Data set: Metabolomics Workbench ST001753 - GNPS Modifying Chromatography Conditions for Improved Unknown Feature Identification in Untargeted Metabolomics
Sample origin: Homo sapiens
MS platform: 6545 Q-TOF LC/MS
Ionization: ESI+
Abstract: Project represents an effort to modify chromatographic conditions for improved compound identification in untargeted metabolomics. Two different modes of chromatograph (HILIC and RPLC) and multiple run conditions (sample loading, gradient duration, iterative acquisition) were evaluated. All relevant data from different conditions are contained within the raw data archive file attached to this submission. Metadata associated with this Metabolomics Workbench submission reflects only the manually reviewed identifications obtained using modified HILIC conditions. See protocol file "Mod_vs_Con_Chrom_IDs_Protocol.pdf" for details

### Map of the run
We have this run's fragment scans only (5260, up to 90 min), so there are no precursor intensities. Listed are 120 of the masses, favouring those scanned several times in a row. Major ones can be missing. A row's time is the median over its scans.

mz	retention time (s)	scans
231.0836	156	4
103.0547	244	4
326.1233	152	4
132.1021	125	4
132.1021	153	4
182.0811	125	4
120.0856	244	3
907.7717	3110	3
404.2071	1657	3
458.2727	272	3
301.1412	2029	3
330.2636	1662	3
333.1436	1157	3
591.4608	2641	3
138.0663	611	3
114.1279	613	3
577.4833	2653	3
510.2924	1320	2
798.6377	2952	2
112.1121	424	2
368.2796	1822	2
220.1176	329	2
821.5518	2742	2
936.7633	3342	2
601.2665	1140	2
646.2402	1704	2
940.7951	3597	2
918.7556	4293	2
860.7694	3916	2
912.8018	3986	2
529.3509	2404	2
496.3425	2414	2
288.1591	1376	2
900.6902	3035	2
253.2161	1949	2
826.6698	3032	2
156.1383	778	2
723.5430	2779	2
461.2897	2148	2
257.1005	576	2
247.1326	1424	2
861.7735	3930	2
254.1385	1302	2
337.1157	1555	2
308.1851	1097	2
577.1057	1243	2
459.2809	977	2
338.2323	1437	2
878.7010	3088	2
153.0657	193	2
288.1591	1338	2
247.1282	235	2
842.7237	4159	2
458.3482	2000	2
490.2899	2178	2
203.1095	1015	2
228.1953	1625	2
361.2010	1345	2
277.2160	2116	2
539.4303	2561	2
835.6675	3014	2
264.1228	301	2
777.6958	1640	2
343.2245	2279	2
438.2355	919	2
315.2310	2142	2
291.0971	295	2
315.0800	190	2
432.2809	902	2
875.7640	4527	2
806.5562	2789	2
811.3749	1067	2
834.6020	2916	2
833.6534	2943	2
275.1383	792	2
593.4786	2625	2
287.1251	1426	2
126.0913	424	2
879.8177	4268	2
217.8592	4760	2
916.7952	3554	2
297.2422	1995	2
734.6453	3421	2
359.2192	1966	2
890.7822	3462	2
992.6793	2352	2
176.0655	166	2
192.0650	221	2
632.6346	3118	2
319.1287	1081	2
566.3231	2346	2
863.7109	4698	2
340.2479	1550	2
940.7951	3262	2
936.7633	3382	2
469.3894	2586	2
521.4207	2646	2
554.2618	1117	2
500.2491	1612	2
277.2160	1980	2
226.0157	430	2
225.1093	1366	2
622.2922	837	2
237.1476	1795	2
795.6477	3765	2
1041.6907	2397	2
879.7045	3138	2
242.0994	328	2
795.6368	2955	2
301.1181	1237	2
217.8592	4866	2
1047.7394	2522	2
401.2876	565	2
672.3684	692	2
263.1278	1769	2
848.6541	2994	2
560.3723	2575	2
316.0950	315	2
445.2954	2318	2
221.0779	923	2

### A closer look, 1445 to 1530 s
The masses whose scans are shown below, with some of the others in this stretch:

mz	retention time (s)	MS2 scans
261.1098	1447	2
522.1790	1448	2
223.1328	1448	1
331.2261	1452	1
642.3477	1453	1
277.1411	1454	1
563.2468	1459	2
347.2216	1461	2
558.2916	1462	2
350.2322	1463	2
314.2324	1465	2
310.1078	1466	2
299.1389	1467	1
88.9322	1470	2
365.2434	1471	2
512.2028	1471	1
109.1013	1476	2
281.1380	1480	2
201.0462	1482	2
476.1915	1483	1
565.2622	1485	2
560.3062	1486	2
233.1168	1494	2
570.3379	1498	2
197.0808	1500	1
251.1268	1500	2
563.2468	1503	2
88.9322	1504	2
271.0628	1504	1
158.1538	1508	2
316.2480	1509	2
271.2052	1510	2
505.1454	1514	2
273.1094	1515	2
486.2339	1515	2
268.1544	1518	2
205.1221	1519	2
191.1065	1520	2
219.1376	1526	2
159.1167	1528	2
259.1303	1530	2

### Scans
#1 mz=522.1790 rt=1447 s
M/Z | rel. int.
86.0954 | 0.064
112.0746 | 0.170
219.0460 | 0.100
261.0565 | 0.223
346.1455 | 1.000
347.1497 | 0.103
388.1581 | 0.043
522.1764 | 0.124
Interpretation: Ion formula probably C25H32NO9S+. (p = 0.71).
Annotated peaks:
  522.1764 C25H32NO9S+ (precursor)
  346.1455 C19H24NO3S+
  219.0460 C12H11O2S+
  112.0746 C6H10NO+
  86.0954 C5H12N+

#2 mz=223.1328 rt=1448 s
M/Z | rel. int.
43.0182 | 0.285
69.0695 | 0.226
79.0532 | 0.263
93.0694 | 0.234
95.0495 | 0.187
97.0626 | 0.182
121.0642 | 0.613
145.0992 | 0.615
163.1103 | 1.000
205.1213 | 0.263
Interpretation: The ion is C13H19O3+. (p = 0.99).
Candidates for C13H18O3 [M+H]+, with the chance of each:
  COC(=O)C12CCCC(=O)C1C1CCCC12, p=11%
  C=C(C)C=CCC1C(=O)CCC1CC(=O)O, p=6%
  2-[2-[(2Z)-hexa-2,5-dienyl]-3-oxocyclopentyl]acetic acid, C=CCC=CCC1C(=O)CCC1CC(=O)O, p=4%
  none of these, p=79%
Annotated peaks:
  205.1213 C13H17O2+ (H2O lost)
  121.0642 C8H9O+
  95.0495 C6H7O+
  93.0694 C7H9+
  79.0532 C6H7+
  69.0695 C5H9+
  43.0182 C2H3O+

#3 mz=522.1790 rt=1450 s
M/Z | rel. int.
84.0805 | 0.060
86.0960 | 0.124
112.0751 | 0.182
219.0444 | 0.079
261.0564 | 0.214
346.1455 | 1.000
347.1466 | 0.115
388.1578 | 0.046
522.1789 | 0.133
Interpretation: Ion formula probably C25H32NO9S+. (p = 0.71).
Annotated peaks:
  522.1789 C25H32NO9S+ (precursor)
  346.1455 C19H24NO3S+
  112.0751 C6H10NO+
  86.0960 C5H12N+
  84.0805 C5H10N+

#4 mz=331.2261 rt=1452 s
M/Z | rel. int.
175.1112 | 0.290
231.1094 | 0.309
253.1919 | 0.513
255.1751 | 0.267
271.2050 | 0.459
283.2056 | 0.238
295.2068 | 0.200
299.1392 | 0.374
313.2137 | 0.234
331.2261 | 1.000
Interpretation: Ion formula probably C21H31O3+.

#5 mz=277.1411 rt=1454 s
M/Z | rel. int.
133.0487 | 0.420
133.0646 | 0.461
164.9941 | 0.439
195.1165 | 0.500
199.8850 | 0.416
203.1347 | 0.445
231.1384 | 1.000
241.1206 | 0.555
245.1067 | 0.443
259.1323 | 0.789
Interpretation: Ion formula probably C14H22NaO4+.

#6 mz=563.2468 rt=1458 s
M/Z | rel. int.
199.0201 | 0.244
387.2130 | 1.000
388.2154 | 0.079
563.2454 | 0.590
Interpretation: Ion C27H40NaO11+, likely [M+Na]+ of C27H40O11; structure open. (p = 0.98).
Candidates for C27H40O11 [M+Na]+, with the chance of each:
  Tetrahydroaldosterone-3-glucuronide, CC12CCC(OC3OC(C(=O)O)C(O)C(O)C3O)CC1CCC1C2C2CC3(C(O)O2)C(C(=O)CO)CCC13, p=11%
  CC12CCC(O)CC1CCC1C2C(=O)CC2(C)C1CCC2(O)C(=O)COC1OC(C(=O)O)C(O)C(O)C1O, p=11%
  none of these, p=78%
Annotated peaks:
  563.2454 C27H40NaO11+ (precursor)
  387.2130 C21H32NaO5+
  199.0201 C6H8NaO6+

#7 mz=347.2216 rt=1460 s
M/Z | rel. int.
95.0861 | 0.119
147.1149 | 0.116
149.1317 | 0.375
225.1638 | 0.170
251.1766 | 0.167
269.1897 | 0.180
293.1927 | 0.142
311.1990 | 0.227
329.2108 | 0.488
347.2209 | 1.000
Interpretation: The ion is C21H31O4+. (p = 1.00).
Annotated peaks:
  347.2209 C21H31O4+ (precursor)
  329.2108 C21H29O3+ (H2O lost)
  311.1990 C21H27O2+ (2 H2O lost)
  269.1897 C19H25O+ (C2H6O3 lost)
  225.1638 C17H21+
  149.1317 C11H17+
  95.0861 C7H11+

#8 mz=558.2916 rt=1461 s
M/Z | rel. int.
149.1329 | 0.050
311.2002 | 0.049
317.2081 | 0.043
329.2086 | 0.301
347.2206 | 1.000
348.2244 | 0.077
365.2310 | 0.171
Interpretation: Comes out with scan 6, and together they fit one molecule, C27H40O11, as [M+Na]+ there and [M+NH4]+ here. That would make the ion C27H44NO11+.
Candidates for C27H40O11 [M+NH4]+, with the chance of each:
  CC12CCC(OC3OC(C(=O)O)C(O)C(O)C3O)CC1CCC1C2C(=O)CC2(C)C1CCC2(O)C(=O)CO, p=38%
  CC12CCC(O)CC1CCC1C2C(=O)CC2(C)C1CCC2(O)C(=O)COC1OC(C(=O)O)C(O)C(O)C1O, p=21%
  Tetrahydroaldosterone-3-glucuronide, CC12CCC(OC3OC(C(=O)O)C(O)C(O)C3O)CC1CCC1C2C2CC3(C(O)O2)C(C(=O)CO)CCC13, p=4%
  none of these, p=37%
Annotated peaks:
  365.2310 C21H33O5+
  347.2206 C21H31O4+
  149.1329 C11H17+

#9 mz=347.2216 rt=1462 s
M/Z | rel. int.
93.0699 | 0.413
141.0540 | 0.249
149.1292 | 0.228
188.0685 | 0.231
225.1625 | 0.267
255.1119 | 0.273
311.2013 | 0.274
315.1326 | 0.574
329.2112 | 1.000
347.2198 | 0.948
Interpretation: The ion is C21H31O4+.

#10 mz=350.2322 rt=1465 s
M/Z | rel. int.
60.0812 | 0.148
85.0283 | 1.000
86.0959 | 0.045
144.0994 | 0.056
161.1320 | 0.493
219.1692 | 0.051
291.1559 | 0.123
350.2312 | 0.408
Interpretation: Ion C20H32NO4+, likely [M+H]+ of C20H31NO4; structure open. (p = 0.74).
Candidates for C20H31NO4 [M+H]+, with the chance of each:
  CC(C)Cc1ccc(C(C)C(=O)OC(CC(=O)[O-])C[N+](C)(C)C)cc1 (in silico), p=15%
  none of these, p=85%
Annotated peaks:
  350.2312 C20H32NO4+ (precursor)
  161.1320 C12H17+
  86.0959 C5H12N+
  85.0283 C4H5O2+
  60.0812 C3H10N+

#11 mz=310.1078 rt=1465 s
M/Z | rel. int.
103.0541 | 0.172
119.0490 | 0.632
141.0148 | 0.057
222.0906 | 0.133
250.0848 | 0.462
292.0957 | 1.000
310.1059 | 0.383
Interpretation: [M+H]+ of C18H15NO4; a weak lead is O=C(O)CCc1nc(-c2ccc(O)cc2)c(-c2ccccc2)o1 or something close to it. (p = 0.52). Class: Azoles.
Candidates for C18H15NO4 [M+H]+, with the chance of each:
  O=C(O)CCc1nc(-c2ccc(O)cc2)c(-c2ccccc2)o1, p=33%
  O=C(O)CCc1nc(-c2ccccc2)c(-c2ccc(O)cc2)o1, p=11%
  none of these, p=56%
Annotated peaks:
  310.1059 C18H16NO4+ (precursor)
  292.0957 C18H14NO3+ (H2O lost)
  250.0848 C16H12NO2+ (C2H4O2 lost)
  222.0906 C15H12NO+ (C3H4O3 lost)
  119.0490 C8H7O+
  103.0541 C8H7+

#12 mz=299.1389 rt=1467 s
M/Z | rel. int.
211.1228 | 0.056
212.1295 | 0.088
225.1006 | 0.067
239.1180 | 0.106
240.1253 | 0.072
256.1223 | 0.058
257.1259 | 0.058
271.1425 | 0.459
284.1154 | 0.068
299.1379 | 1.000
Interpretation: Formula C17H18N2O3 ([M+H]+), rings plus double bonds: 10. No structure assigned.
Annotated peaks:
  299.1379 C17H19N2O3+ (precursor)
  284.1154 C16H16N2O3+•
  271.1425 C16H19N2O2+ (CO lost)
  240.1253 C15H16N2O+•
  239.1180 C15H15N2O+ (C2H4O2 lost)
  225.1006 C14H13N2O+ (C3H6O2 lost)
  212.1295 C14H16N2+•
  211.1228 C14H15N2+ (C3H4O3 lost)

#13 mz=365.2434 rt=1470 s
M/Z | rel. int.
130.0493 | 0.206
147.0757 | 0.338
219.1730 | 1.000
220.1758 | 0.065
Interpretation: Ion C20H33N2O4+, likely [M+H]+ of C20H32N2O4; structure open. (p = 0.99).
Candidates for C20H32N2O4 [M+H]+, with the chance of each:
  CC(C)(C)c1cc(CNC(CCC(N)=O)C(=O)O)cc(C(C)(C)C)c1O (in silico), p=22%
  none of these, p=78%
Annotated peaks:
  219.1730 C15H23O+
  147.0757 C5H11N2O3+
  130.0493 C5H8NO3+

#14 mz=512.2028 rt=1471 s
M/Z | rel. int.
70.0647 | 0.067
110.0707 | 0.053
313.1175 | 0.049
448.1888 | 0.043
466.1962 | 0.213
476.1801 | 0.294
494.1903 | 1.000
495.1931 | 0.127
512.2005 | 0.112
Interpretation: Ion C26H30N3O8+, likely [M+H]+ of C26H29N3O8; structure open. (p = 0.70).
Annotated peaks:
  512.2005 C26H30N3O8+ (precursor)
  494.1903 C26H28N3O7+ (H2O lost)
  476.1801 C26H26N3O6+ (2 H2O lost)
  466.1962 C25H28N3O6+ (CH2O2 lost)
  313.1175 C17H17N2O4+
  110.0707 C5H8N3+
  70.0647 C4H8N+

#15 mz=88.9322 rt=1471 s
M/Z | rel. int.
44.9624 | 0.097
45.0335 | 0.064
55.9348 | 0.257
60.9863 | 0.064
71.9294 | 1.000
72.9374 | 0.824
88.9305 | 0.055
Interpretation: Likely inorganic or metal-containing ion. (p = 0.80)

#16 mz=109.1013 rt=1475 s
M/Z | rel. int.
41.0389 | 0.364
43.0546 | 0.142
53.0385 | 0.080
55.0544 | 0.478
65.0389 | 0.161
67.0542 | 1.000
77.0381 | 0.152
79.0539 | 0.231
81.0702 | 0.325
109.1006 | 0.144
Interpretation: The ion is C8H13+. (p = 0.99).
Annotated peaks:
  109.1006 C8H13+ (precursor)
  81.0702 C6H9+ (C2H4 lost)
  79.0539 C6H7+ (C2H6 lost)
  67.0542 C5H7+ (C3H6 lost)
  65.0389 C5H5+ (C3H8 lost)
  55.0544 C4H7+ (C4H6 lost)
  53.0385 C4H5+ (C4H8 lost)
  43.0546 C3H7+ (C5H6 lost)
  41.0389 C3H5+ (C5H8 lost)

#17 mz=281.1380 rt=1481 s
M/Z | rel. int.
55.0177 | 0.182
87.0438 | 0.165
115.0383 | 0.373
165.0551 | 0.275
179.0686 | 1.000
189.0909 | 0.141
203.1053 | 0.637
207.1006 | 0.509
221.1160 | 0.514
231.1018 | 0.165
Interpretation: The ion is C15H21O5+. (p = 0.99).
Annotated peaks:
  231.1018 C14H15O3+
  221.1160 C13H17O3+ (C2H4O2 lost)
  207.1006 C12H15O3+ (C3H6O2 lost)
  203.1053 C13H15O2+ (C2H6O3 lost)
  189.0909 C12H13O2+ (C3H8O3 lost)
  165.0551 C9H9O3+
  115.0383 C5H7O3+
  87.0438 C4H7O2+
  55.0177 C3H3O+

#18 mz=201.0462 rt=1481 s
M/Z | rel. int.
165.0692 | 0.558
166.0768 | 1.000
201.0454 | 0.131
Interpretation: Tentatively 4-Chlorobenzhydrol, OC(c1ccccc1)c1ccc(Cl)cc1 (C13H11ClO, [M+H-H2O]+). (p = 0.55).
Candidates for C13H11ClO [M+H-H2O]+, with the chance of each:
  4-Chlorobenzhydrol, OC(c1ccccc1)c1ccc(Cl)cc1, p=55%
  none of these, p=45%
Annotated peaks:
  201.0454 C13H10Cl+ (precursor)
  166.0768 C13H10+•
  165.0692 C13H9+ (HCl lost)

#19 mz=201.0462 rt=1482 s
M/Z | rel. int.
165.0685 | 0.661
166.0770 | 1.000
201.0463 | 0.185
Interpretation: Tentatively 4-Chlorobenzhydrol, OC(c1ccccc1)c1ccc(Cl)cc1 (C13H11ClO, [M+H-H2O]+). A better scan would help confirm this. (p = 0.50).
Candidates for C13H11ClO [M+H-H2O]+, with the chance of each:
  4-Chlorobenzhydrol, OC(c1ccccc1)c1ccc(Cl)cc1, p=50%
  none of these, p=50%
Annotated peaks:
  201.0463 C13H10Cl+ (precursor)
  166.0770 C13H10+•
  165.0685 C13H9+ (HCl lost)

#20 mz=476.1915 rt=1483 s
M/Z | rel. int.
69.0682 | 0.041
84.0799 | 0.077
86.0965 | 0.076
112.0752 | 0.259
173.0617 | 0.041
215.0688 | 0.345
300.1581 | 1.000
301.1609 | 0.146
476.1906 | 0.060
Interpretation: Ion C24H30NO9+, likely [M+H]+ of C24H29NO9; structure open. (p = 0.83).
Annotated peaks:
  476.1906 C24H30NO9+ (precursor)
  300.1581 C18H22NO3+
  215.0688 C13H11O3+
  112.0752 C6H10NO+
  86.0965 C5H12N+
  84.0799 C5H10N+

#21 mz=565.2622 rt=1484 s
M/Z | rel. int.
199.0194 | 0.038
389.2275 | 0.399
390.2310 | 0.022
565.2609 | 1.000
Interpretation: Ion formula probably C27H42NaO11+. A better scan would help confirm this. (p = 0.85).
Candidates for C27H42O11 [M+Na]+, with the chance of each:
  CC12CCC(O)CC1CCC1C2C(O)CC2(C)C1CCC2(O)C(=O)COC1OC(C(=O)O)C(O)C(O)C1O, p=13%
  none of these, p=87%
Annotated peaks:
  565.2609 C27H42NaO11+ (precursor)
  389.2275 C21H34NaO5+

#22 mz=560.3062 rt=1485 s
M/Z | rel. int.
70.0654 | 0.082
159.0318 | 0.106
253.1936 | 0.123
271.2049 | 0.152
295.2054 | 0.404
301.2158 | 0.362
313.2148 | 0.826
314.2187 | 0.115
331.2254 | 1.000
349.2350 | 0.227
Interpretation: Ion C27H46NO11+, likely [M+NH4]+ of C27H42O11; structure open. (p = 0.90).
Candidates for C27H42O11 [M+NH4]+, with the chance of each:
  CC12CCC(OC3OC(C(=O)O)C(O)C(O)C3O)CC1CCC1C2C(O)CC2(C)C1CCC2(O)C(=O)CO, p=15%
  CC12CCC(O)CC1CCC1C2C(O)CC2(C)C1CCC2(O)C(=O)COC1OC(C(=O)O)C(O)C(O)C1O, p=9%
  CC12CC(=O)C(OC3OC(C(=O)O)C(O)C(O)C3O)CC1CCC1C2C(O)CC2(C)C1CCC2(O)CCO, p=5%
  none of these, p=71%
Annotated peaks:
  349.2350 C21H33O4+
  331.2254 C21H31O3+
  301.2158 C20H29O2+
  295.2054 C21H27O+
  271.2049 C19H27O+
  253.1936 C19H25+
  159.0318 C9H5NO2+•

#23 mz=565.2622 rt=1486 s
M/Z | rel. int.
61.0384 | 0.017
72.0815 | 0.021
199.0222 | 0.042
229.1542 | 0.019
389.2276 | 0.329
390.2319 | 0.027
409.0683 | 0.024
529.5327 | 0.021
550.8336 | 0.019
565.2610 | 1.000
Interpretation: Appears at about the same time as scan 22, and the two masses fit one molecule, C27H42O11, as [M+NH4]+ there and [M+Na]+ here. So this ion is probably C27H42NaO11+.
Candidates for C27H42O11 [M+Na]+, with the chance of each:
  CC12CCC(O)CC1CCC1C2C(O)CC2(C)C1CCC2(O)C(=O)COC1OC(C(=O)O)C(O)C(O)C1O, p=16%
  none of these, p=84%
Annotated peaks:
  565.2610 C27H42NaO11+ (precursor)
  389.2276 C21H34NaO5+

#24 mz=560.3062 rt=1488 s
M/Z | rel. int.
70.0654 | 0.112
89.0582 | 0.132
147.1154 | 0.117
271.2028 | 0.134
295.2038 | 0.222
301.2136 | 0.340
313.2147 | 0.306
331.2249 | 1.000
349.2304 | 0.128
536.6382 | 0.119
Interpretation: Ion formula probably C27H46NO11+. (p = 0.80).
Annotated peaks:
  331.2249 C21H31O3+
  295.2038 C21H27O+

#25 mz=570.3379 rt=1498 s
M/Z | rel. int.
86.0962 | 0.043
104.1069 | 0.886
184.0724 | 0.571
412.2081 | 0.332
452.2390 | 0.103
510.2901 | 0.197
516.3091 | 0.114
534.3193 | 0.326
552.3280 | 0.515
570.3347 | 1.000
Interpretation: Losses from the precursor: H2O to 552.3280. Small ions: 104.1069 C5H14NO+. Tentative formulas, best first: C31H49NNaO7+ 0.31.

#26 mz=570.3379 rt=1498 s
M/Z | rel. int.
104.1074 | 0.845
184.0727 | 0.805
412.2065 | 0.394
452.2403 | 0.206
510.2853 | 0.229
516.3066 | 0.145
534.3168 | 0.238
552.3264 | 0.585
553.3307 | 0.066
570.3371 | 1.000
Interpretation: Losses from the precursor: H2O to 552.3264, 2 H2O to 534.3168, 3 H2O to 516.3066. Small ions: 104.1074 C5H14NO+.

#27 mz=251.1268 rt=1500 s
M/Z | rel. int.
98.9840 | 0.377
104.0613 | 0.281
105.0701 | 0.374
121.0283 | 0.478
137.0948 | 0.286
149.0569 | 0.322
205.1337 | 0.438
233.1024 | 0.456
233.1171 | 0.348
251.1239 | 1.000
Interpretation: Small ions: 105.0701 C8H9+.

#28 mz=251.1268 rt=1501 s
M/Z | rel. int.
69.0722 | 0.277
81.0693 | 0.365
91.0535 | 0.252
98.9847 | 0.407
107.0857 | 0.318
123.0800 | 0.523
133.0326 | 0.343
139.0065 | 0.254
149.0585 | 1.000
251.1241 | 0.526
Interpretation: Small ions: 107.0857 C8H11+, 91.0535 C7H7+, 81.0693 C6H9+.

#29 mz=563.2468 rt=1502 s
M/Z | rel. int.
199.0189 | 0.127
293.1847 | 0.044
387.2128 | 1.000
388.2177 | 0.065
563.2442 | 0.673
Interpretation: Ion formula probably C27H40NaO11+. A better scan would help confirm this. (p = 0.90).
Annotated peaks:
  563.2442 C27H40NaO11+ (precursor)
  387.2128 C21H32NaO5+

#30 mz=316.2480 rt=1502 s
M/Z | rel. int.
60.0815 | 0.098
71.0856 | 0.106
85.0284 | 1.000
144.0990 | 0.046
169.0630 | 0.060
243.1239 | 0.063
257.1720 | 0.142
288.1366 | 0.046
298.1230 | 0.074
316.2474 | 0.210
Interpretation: Ion formula probably C17H34NO4+. The call may need more than this one scan. (p = 0.61).
Annotated peaks:
  316.2474 C17H34NO4+ (precursor)
  85.0284 C4H5O2+
  71.0856 C5H11+
  60.0815 C3H10N+

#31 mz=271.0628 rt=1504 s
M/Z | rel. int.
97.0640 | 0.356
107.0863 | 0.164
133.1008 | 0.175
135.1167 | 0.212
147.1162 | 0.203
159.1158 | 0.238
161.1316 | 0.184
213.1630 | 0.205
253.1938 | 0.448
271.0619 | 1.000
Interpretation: Small ions: 147.1162 C11H15+, 135.1167 C10H15+, 133.1008 C10H13+.

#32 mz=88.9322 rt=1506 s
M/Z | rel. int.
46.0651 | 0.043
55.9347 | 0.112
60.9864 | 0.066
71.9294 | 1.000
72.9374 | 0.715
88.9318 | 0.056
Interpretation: Likely inorganic or metal-containing ion. (p = 0.80)

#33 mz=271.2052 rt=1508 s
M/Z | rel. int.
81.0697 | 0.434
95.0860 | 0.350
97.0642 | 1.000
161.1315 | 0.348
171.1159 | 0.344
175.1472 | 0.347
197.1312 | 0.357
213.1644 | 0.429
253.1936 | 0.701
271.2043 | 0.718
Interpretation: The ion is C19H27O+. (p = 1.00). Class: Steroids and steroid derivatives.
Annotated peaks:
  271.2043 C19H27O+ (precursor)
  253.1936 C19H25+ (H2O lost)
  197.1312 C15H17+ (C4H10O lost)
  175.1472 C13H19+ (C6H8O lost)
  171.1159 C13H15+
  161.1315 C12H17+
  97.0642 C6H9O+
  95.0860 C7H11+
  81.0697 C6H9+

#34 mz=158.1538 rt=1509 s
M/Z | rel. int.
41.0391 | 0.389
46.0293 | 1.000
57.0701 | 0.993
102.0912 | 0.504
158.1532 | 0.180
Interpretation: Ion C9H20NO+, likely [M+H]+ of C9H19NO; structure open. (p = 0.99).
Annotated peaks:
  158.1532 C9H20NO+ (precursor)
  102.0912 C5H12NO+ (C4H8 lost)
  57.0701 C4H9+
  46.0293 CH4NO+
  41.0391 C3H5+

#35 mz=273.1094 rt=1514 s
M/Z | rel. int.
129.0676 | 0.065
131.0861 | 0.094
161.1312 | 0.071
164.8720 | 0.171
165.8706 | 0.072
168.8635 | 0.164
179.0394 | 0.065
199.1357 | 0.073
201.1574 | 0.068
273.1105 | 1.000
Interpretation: The ion is C14H18NaO4+. This ion alone may not settle the call.

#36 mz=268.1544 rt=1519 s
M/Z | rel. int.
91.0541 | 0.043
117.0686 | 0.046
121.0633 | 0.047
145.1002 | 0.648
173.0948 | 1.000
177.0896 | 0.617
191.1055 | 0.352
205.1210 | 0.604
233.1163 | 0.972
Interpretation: Ion C14H22NO4+, likely [M+NH4]+ of C14H18O4; structure open. (p = 0.97).
Candidates for C14H18O4 [M+NH4]+, with the chance of each:
  COC(=O)C(C)c1ccc(CC(C)C(=O)O)cc1 (in silico), p=17%
  none of these, p=83%
Annotated peaks:
  233.1163 C14H17O3+ (H2O + NH3 lost)
  205.1210 C13H17O2+ (CH5NO2 lost)
  191.1055 C12H15O2+ (C2H7NO2 lost)
  173.0948 C12H13O+
  145.1002 C11H13+
  91.0541 C7H7+

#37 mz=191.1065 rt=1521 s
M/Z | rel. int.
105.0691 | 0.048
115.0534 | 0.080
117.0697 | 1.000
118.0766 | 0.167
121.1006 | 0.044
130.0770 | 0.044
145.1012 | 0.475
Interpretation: The ion is C12H15O2+. (p = 1.00).
Annotated peaks:
  145.1012 C11H13+ (CH2O2 lost)
  121.1006 C9H13+ (C3H2O2 lost)
  118.0766 C9H10+•
  117.0697 C9H9+ (C3H6O2 lost)
  115.0534 C9H7+ (C3H8O2 lost)
  105.0691 C8H9+ (C4H6O2 lost)

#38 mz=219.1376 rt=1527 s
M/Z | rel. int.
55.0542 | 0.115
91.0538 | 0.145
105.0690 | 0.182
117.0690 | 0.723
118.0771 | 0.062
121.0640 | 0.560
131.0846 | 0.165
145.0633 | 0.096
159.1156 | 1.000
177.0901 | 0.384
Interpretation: The ion is C14H19O2+. (p = 1.00).
Annotated peaks:
  177.0901 C11H13O2+ (C3H6 lost)
  159.1156 C12H15+ (C2H4O2 lost)
  131.0846 C10H11+ (C4H8O2 lost)
  121.0640 C8H9O+ (C6H10O lost)
  117.0690 C9H9+
  105.0690 C8H9+
  91.0538 C7H7+
  55.0542 C4H7+

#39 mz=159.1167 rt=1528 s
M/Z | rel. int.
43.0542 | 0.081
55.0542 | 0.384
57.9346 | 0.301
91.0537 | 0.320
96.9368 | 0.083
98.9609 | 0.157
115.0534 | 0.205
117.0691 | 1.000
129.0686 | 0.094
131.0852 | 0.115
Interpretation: The ion is C12H15+. (p = 0.99).
Annotated peaks:
  131.0852 C10H11+ (C2H4 lost)
  129.0686 C10H9+ (C2H6 lost)
  117.0691 C9H9+ (C3H6 lost)
  115.0534 C9H7+ (C3H8 lost)
  91.0537 C7H7+ (C5H8 lost)
  55.0542 C4H7+
  43.0542 C3H7+

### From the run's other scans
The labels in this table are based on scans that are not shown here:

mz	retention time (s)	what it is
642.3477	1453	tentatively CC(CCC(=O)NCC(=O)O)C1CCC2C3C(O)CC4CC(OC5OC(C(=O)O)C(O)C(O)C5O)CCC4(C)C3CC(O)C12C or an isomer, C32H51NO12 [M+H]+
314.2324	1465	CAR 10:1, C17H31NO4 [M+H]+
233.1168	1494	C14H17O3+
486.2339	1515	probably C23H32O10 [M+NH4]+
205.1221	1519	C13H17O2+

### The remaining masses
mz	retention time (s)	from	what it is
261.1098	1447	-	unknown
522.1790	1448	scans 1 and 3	tentatively C25H32NO9S+
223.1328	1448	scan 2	C13H19O3+
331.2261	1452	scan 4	tentatively C21H31O3+
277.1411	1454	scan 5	tentatively C14H22NaO4+
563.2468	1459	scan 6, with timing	probably [M+Na]+ of the molecule that gives 558.2916 (C27H40O11)
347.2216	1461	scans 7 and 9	C21H31O4+
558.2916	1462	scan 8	probably C27H40O11 [M+NH4]+
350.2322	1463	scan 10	probably C20H31NO4 [M+H]+
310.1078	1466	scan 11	tentatively O=C(O)CCc1nc(-c2ccc(O)cc2)c(-c2ccccc2)o1 or an isomer, C18H15NO4 [M+H]+
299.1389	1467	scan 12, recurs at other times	probably C17H18N2O3 [M+H]+ (perhaps background, or a peak's tail)
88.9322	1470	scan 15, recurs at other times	probably an inorganic or metal-containing ion (perhaps background, or a peak's tail)
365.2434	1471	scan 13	probably C20H32N2O4 [M+H]+
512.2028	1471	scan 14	probably C26H29N3O8 [M+H]+
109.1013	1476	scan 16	C8H13+
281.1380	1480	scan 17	C15H21O5+
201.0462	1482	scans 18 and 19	tentatively 4-Chlorobenzhydrol, C13H11ClO [M+H-H2O]+
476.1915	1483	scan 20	probably C24H29NO9 [M+H]+
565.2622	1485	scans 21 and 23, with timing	probably [M+Na]+ of the molecule that gives 560.3062 (C27H42O11)
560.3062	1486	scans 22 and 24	probably C27H42O11 [M+NH4]+
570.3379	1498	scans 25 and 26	unknown
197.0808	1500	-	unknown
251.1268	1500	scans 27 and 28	unknown
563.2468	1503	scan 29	tentatively C27H40NaO11+
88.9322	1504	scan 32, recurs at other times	probably an inorganic or metal-containing ion (perhaps background, or a peak's tail)
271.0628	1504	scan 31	unknown
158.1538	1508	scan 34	probably C9H19NO [M+H]+
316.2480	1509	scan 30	tentatively C17H34NO4+
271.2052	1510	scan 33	C19H27O+
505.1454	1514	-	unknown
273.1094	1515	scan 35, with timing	probably [M+Na]+ of the molecule that gives 268.1544 (C14H18O4)
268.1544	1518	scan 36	probably C14H18O4 [M+NH4]+
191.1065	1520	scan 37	C12H15O2+
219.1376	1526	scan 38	C14H19O2+
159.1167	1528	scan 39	C12H15+
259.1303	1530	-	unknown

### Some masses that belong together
- At 1462 s, 2 masses probably come from one molecule, C27H40O11: 558.2916 [M+NH4]+ and 563.2468 [M+Na]+.
- At 1486 s, 2 masses probably come from one molecule, C27H42O11: 560.3062 [M+NH4]+ and 565.2622 [M+Na]+.
- At 1518 s, 2 masses probably come from one molecule, C14H18O4: 268.1544 [M+NH4]+ and 273.1094 [M+Na]+.